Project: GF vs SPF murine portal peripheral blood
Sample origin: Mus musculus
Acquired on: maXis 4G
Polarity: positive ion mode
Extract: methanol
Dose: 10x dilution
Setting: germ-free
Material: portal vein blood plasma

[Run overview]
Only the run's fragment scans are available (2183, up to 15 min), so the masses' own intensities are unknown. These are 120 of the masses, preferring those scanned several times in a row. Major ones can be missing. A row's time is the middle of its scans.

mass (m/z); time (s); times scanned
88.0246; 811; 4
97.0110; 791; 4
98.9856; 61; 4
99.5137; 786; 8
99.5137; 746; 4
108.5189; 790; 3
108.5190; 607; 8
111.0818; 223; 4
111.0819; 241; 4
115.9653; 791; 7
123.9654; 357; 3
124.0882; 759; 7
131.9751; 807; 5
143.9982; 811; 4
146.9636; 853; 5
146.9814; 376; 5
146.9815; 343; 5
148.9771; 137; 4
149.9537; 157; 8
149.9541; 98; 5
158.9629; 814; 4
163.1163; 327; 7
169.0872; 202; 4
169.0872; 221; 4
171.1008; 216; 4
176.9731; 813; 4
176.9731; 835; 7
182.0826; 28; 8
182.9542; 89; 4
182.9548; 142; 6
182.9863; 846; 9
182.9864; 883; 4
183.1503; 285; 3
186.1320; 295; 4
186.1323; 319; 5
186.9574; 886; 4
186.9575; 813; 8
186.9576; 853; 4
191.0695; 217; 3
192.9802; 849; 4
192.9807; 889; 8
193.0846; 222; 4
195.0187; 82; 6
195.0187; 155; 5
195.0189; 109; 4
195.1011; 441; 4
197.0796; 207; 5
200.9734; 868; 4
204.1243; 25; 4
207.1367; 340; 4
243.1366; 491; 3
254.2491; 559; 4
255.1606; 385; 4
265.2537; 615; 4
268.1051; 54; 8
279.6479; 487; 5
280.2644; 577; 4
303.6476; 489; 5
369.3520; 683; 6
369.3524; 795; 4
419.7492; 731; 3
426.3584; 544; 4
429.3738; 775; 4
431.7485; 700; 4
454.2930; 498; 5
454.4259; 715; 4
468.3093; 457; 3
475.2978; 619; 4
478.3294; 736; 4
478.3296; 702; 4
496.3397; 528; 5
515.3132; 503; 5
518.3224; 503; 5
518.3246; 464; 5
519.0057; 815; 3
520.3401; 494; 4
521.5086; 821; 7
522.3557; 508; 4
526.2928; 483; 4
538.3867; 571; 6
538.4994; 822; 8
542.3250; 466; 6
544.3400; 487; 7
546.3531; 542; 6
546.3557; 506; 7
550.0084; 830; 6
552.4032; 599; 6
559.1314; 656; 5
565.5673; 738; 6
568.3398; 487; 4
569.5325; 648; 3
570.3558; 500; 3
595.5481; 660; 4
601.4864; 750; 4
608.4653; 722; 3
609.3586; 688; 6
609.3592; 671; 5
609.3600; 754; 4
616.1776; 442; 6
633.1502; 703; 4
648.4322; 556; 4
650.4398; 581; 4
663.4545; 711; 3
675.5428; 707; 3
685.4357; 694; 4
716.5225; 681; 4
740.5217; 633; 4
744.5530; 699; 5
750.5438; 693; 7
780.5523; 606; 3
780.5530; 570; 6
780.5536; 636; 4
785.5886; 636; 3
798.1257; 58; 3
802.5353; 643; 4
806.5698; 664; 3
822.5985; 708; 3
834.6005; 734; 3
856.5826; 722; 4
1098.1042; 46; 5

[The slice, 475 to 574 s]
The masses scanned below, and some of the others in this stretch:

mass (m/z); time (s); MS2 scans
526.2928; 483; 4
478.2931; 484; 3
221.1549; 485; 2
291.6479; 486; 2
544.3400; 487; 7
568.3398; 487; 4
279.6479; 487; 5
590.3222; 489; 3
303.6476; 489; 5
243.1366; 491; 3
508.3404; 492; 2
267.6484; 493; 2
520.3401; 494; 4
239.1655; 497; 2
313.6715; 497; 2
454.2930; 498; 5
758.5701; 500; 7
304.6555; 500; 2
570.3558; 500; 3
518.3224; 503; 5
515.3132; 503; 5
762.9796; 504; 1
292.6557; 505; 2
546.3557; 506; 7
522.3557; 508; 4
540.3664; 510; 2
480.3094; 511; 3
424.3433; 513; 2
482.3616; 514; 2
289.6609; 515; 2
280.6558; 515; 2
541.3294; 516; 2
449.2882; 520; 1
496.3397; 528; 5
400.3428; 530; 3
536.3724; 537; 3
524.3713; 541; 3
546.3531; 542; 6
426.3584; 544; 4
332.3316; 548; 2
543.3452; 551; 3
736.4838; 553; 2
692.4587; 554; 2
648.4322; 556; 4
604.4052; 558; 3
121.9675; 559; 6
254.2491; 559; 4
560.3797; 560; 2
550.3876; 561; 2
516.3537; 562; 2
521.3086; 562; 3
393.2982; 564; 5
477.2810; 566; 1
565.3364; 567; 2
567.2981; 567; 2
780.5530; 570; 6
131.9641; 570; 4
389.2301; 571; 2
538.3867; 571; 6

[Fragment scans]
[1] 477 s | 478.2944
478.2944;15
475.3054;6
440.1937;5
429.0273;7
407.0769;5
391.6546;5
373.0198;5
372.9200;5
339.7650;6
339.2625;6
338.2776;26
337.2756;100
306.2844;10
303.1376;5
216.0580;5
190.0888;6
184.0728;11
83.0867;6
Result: The ion is C23H45NO7P+. Estimated probability 0.99. Likely class: Glycerophospholipids.
Peak formulas, by exact mass: 83.0867: C6H11+; 303.1376: C14H24O5P+ (loss of C9H21NO2); 337.2756: C21H37O3+ (loss of C2H8NO4P); 478.2944: precursor

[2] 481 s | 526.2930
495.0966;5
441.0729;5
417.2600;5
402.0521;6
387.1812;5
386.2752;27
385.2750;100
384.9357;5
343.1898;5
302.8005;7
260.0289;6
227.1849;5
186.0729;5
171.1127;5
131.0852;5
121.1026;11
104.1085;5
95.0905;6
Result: LPE 22:6, C27H44NO7P, [M+H]+; lysophosphatidylethanolamine by its class-specific fragments.
Peak formulas, by exact mass: 121.1026: C9H13+; 343.1898: C14H32O7P+ (loss of C13H13N); 385.2750: C25H37O3+ (loss of C2H8NO4P); 417.2600: C25H38O3P+ (loss of C2H7NO4)

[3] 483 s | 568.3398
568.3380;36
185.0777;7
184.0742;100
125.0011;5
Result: Lipid LPC 22:6 (C30H50NO7P, [M+H]+), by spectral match. Belongs to lysophosphatidylcholine.
Peak formulas, by exact mass: 125.0011: C2H6O4P+; 184.0742: C5H15NO4P+; 568.3380: precursor

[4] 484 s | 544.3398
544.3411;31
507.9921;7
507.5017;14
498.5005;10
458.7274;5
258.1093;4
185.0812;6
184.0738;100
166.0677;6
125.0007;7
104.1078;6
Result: LPC 20:4, C28H50NO7P, [M+H]+; lysophosphatidylcholine by its class-specific fragments.
Peak formulas, by exact mass: 104.1078: C5H14NO+; 125.0007: C2H6O4P+; 184.0738: C5H15NO4P+; 185.0812: C9H13O4+; 544.3411: precursor

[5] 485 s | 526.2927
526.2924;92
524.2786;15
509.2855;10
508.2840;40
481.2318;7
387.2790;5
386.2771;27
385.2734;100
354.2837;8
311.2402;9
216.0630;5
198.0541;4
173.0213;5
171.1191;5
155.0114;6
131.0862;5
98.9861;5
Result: [M+H]+ of LPE 22:6, C27H44NO7P (rule-based lipid annotation). The chain is known only by its carbons and double bonds.
Peak formulas, by exact mass: 131.0862: C10H11+; 155.0114: C3H8O5P+; 173.0213: C3H10O6P+; 198.0541: C5H13NO5P+; 311.2402: C22H31O+; 508.2840: C27H43NO6P+ (loss of H2O); 526.2924: precursor

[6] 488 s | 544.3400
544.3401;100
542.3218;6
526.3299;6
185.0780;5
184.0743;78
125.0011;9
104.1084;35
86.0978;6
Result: lysophosphatidylcholine; LPC 20:4; C28H50NO7P; [M+H]+.
Peak formulas, by exact mass: 86.0978: C5H12N+; 104.1084: C5H14NO+; 125.0011: C2H6O4P+; 184.0743: C5H15NO4P+; 526.3299: C28H49NO6P+ (loss of H2O); 544.3401: precursor

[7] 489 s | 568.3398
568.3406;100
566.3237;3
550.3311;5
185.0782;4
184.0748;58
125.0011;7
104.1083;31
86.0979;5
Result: lysophosphatidylcholine; LPC 22:6; C30H50NO7P; [M+H]+. Double-bond position and branching are not determined.
Peak formulas, by exact mass: 86.0979: C5H12N+; 104.1083: C5H14NO+; 125.0011: C2H6O4P+; 184.0748: C5H15NO4P+; 550.3311: C30H49NO6P+ (loss of H2O); 568.3406: precursor

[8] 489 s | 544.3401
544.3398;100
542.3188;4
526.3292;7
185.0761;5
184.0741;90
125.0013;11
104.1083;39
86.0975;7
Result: Lipid: LPC 20:4 (C28H50NO7P, [M+H]+). The chain is known only by its carbons and double bonds.
Peak formulas, by exact mass: 86.0975: C5H12N+; 104.1083: C5H14NO+; 125.0013: C2H6O4P+; 184.0741: C5H15NO4P+; 544.3398: precursor

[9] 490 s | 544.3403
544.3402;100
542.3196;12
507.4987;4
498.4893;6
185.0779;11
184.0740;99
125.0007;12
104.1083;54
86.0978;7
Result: LPC 20:4, C28H50NO7P, [M+H]+; lysophosphatidylcholine by its class-specific fragments.
Peak formulas, by exact mass: 86.0978: C5H12N+; 104.1083: C5H14NO+; 125.0007: C2H6O4P+; 184.0740: C5H15NO4P+; 544.3402: precursor

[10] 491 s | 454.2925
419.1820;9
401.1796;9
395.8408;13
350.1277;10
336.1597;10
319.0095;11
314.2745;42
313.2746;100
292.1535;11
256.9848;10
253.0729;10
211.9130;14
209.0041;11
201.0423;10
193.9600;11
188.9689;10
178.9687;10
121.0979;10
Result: Fragments are those of a lysophosphatidylethanolamine. Mass fits LPE 16:0, C21H44NO7P, as [M+H]+.
Peak formulas, by exact mass: 313.2746: C19H37O3+ (loss of C2H8NO4P)

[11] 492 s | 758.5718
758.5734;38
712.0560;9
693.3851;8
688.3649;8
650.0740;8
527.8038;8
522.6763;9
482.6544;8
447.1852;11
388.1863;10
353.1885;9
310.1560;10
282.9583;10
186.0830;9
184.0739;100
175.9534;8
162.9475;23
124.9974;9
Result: phosphatidylcholine; PC 34:2; C42H80NO8P; [M+H]+. Only the total of carbons and double bonds is known.
Peak formulas, by exact mass: 184.0739: C5H15NO4P+; 353.1885: C19H30O4P+; 758.5734: precursor

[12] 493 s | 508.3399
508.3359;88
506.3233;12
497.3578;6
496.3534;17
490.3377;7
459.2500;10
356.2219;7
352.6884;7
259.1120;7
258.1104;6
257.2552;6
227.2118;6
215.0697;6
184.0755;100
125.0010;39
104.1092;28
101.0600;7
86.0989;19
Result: Ranked ion formulas (unconfirmed): C25H51NO7P+ 0.24. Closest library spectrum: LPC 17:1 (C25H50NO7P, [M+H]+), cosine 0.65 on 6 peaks; too weak to name it.

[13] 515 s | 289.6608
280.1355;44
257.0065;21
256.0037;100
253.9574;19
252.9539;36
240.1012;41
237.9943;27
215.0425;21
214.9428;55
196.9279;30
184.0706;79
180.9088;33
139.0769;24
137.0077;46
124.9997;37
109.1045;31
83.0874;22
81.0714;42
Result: Formula: undetermined. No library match.

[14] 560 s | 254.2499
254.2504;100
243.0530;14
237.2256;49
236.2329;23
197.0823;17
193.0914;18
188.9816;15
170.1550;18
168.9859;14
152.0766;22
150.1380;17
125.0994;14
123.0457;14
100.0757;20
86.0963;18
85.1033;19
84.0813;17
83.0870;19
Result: Neutral losses: NH3 to 237.2256. Formula: undetermined. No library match.

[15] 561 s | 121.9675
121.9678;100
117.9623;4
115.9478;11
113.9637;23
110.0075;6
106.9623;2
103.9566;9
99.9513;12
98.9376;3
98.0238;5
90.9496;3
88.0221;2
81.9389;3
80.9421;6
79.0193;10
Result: Likely inorganic or metal-containing ion. Estimated probability 0.80.

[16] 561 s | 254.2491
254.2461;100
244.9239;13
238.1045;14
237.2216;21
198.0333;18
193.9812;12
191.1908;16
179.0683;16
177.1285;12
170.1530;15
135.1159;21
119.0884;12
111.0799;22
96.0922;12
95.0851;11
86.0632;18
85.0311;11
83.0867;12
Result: Formula: undetermined. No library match.

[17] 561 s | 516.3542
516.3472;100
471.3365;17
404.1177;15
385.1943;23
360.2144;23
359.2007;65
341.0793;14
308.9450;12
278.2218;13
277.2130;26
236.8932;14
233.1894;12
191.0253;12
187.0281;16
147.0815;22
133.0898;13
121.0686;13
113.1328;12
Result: Neutral losses: CH3NO to 471.3365. Formula: undetermined. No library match.

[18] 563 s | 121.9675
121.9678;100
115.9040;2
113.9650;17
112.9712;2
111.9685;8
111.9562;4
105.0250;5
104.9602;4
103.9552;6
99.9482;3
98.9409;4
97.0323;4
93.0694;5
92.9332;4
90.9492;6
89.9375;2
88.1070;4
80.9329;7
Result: Likely inorganic or metal-containing ion. Estimated probability 0.65.

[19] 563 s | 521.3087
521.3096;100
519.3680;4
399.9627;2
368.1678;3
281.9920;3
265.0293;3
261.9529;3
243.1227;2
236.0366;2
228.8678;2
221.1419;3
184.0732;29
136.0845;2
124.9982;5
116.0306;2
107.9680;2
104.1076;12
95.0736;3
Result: Formula: undetermined. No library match.

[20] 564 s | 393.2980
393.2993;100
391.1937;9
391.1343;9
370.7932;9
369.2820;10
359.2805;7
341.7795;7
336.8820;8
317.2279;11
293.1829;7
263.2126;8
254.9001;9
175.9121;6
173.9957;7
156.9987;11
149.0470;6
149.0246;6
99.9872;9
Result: Ion formula probably C22H42NaO4+. Another ion of the same compound would help confirm this.

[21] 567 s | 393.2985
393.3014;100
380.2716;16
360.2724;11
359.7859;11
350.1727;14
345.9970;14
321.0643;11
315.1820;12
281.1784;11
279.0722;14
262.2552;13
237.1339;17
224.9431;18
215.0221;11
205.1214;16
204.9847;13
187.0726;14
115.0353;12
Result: Ion formula probably C22H42NaO4+. Another ion of the same compound would help confirm this. Some main peaks are unassigned, so the spectrum may be mixed.

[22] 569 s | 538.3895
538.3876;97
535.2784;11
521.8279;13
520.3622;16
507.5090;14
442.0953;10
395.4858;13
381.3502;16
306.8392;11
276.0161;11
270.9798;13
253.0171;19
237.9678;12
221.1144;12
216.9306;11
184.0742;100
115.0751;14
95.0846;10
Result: The ion is C27H57NO7P+. A better scan would help confirm this.

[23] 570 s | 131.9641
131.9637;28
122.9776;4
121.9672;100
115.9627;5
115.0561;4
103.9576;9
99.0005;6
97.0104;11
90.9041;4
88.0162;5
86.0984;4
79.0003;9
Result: Likely inorganic or metal-containing ion. Estimated probability 0.80.

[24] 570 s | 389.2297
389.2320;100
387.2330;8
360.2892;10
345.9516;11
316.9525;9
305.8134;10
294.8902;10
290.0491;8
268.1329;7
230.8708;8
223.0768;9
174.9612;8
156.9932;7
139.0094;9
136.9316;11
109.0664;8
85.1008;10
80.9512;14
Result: Formula: undetermined. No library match.

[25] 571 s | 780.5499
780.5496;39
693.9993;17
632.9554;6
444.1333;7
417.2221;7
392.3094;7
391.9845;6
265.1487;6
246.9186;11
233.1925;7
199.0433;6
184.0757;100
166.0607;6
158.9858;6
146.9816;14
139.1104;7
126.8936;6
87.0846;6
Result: The ion is C42H80NNaO8P+. Another ion of the same compound would help confirm this.

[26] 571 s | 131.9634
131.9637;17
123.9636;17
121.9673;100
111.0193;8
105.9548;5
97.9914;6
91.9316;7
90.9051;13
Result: Likely inorganic or metal-containing ion. Estimated probability 0.80.

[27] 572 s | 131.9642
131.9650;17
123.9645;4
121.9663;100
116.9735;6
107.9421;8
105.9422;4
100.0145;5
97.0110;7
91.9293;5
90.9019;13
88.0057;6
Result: Likely inorganic or metal-containing ion. Estimated probability 0.80.

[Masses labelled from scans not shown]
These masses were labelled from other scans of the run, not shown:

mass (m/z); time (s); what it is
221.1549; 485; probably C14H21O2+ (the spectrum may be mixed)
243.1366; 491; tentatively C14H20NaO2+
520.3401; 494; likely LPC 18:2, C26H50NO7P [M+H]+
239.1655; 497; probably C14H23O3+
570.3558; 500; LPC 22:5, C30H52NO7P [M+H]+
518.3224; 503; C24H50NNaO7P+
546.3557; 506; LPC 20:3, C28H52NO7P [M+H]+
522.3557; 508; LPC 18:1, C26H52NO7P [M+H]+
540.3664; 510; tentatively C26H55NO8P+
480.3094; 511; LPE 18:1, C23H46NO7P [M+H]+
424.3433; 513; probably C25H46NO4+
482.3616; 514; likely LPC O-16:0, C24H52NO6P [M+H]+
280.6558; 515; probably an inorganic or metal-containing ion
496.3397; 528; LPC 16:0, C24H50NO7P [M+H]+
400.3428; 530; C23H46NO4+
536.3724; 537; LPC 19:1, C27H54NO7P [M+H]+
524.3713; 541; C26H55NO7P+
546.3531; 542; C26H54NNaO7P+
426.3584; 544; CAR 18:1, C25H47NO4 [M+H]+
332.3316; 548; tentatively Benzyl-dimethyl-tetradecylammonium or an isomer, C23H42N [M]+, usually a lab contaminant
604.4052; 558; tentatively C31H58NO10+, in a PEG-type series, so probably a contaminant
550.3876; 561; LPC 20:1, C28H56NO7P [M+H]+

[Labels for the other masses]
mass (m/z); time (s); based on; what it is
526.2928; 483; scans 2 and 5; LPE 22:6, C27H44NO7P [M+H]+
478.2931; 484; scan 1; C23H45NO7P+
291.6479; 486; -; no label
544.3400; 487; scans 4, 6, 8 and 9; LPC 20:4, C28H50NO7P [M+H]+
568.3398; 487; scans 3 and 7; putatively LPC 22:6, C30H50NO7P [M+H]+
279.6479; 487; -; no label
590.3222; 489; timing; probably [M+Na]+ of the molecule that gives 568.3398 (putatively LPC 22:6)
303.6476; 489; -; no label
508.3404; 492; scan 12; no label
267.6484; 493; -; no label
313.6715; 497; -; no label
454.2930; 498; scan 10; LPE 16:0, C21H44NO7P [M+H]+
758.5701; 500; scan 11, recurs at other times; PC 34:2, C42H80NO8P [M+H]+ (perhaps background, or a peak's tail)
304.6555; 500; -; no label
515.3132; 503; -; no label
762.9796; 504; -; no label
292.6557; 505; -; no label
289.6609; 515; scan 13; no label
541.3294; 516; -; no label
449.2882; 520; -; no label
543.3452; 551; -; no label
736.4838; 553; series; probably an ethoxylated polymer, one of a series 44.026 Da apart in neutral mass
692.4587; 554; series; probably an ethoxylated polymer, one of a series 44.026 Da apart in neutral mass
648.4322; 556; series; probably an ethoxylated polymer, one of a series 44.026 Da apart in neutral mass
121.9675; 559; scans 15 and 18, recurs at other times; probably an inorganic or metal-containing ion (perhaps background, or a peak's tail)
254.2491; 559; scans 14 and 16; no label
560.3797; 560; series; probably an ethoxylated polymer, one of a series 44.026 Da apart in neutral mass
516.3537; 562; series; probably an ethoxylated polymer, one of a series 44.026 Da apart in neutral mass
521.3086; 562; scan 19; no label
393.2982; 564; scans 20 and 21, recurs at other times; tentatively C22H42NaO4+ (perhaps background, or a peak's tail)
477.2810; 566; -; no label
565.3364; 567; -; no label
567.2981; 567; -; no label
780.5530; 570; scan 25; probably C42H80NNaO8P+
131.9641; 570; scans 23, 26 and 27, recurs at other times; probably an inorganic or metal-containing ion (perhaps background, or a peak's tail)
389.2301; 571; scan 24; no label
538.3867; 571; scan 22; probably C27H57NO7P+

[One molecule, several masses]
- At 487 s, 2 masses probably come from one molecule, putatively LPC 22:6 (C30H50NO7P): 568.3398 [M+H]+ and 590.3222 [M+Na]+.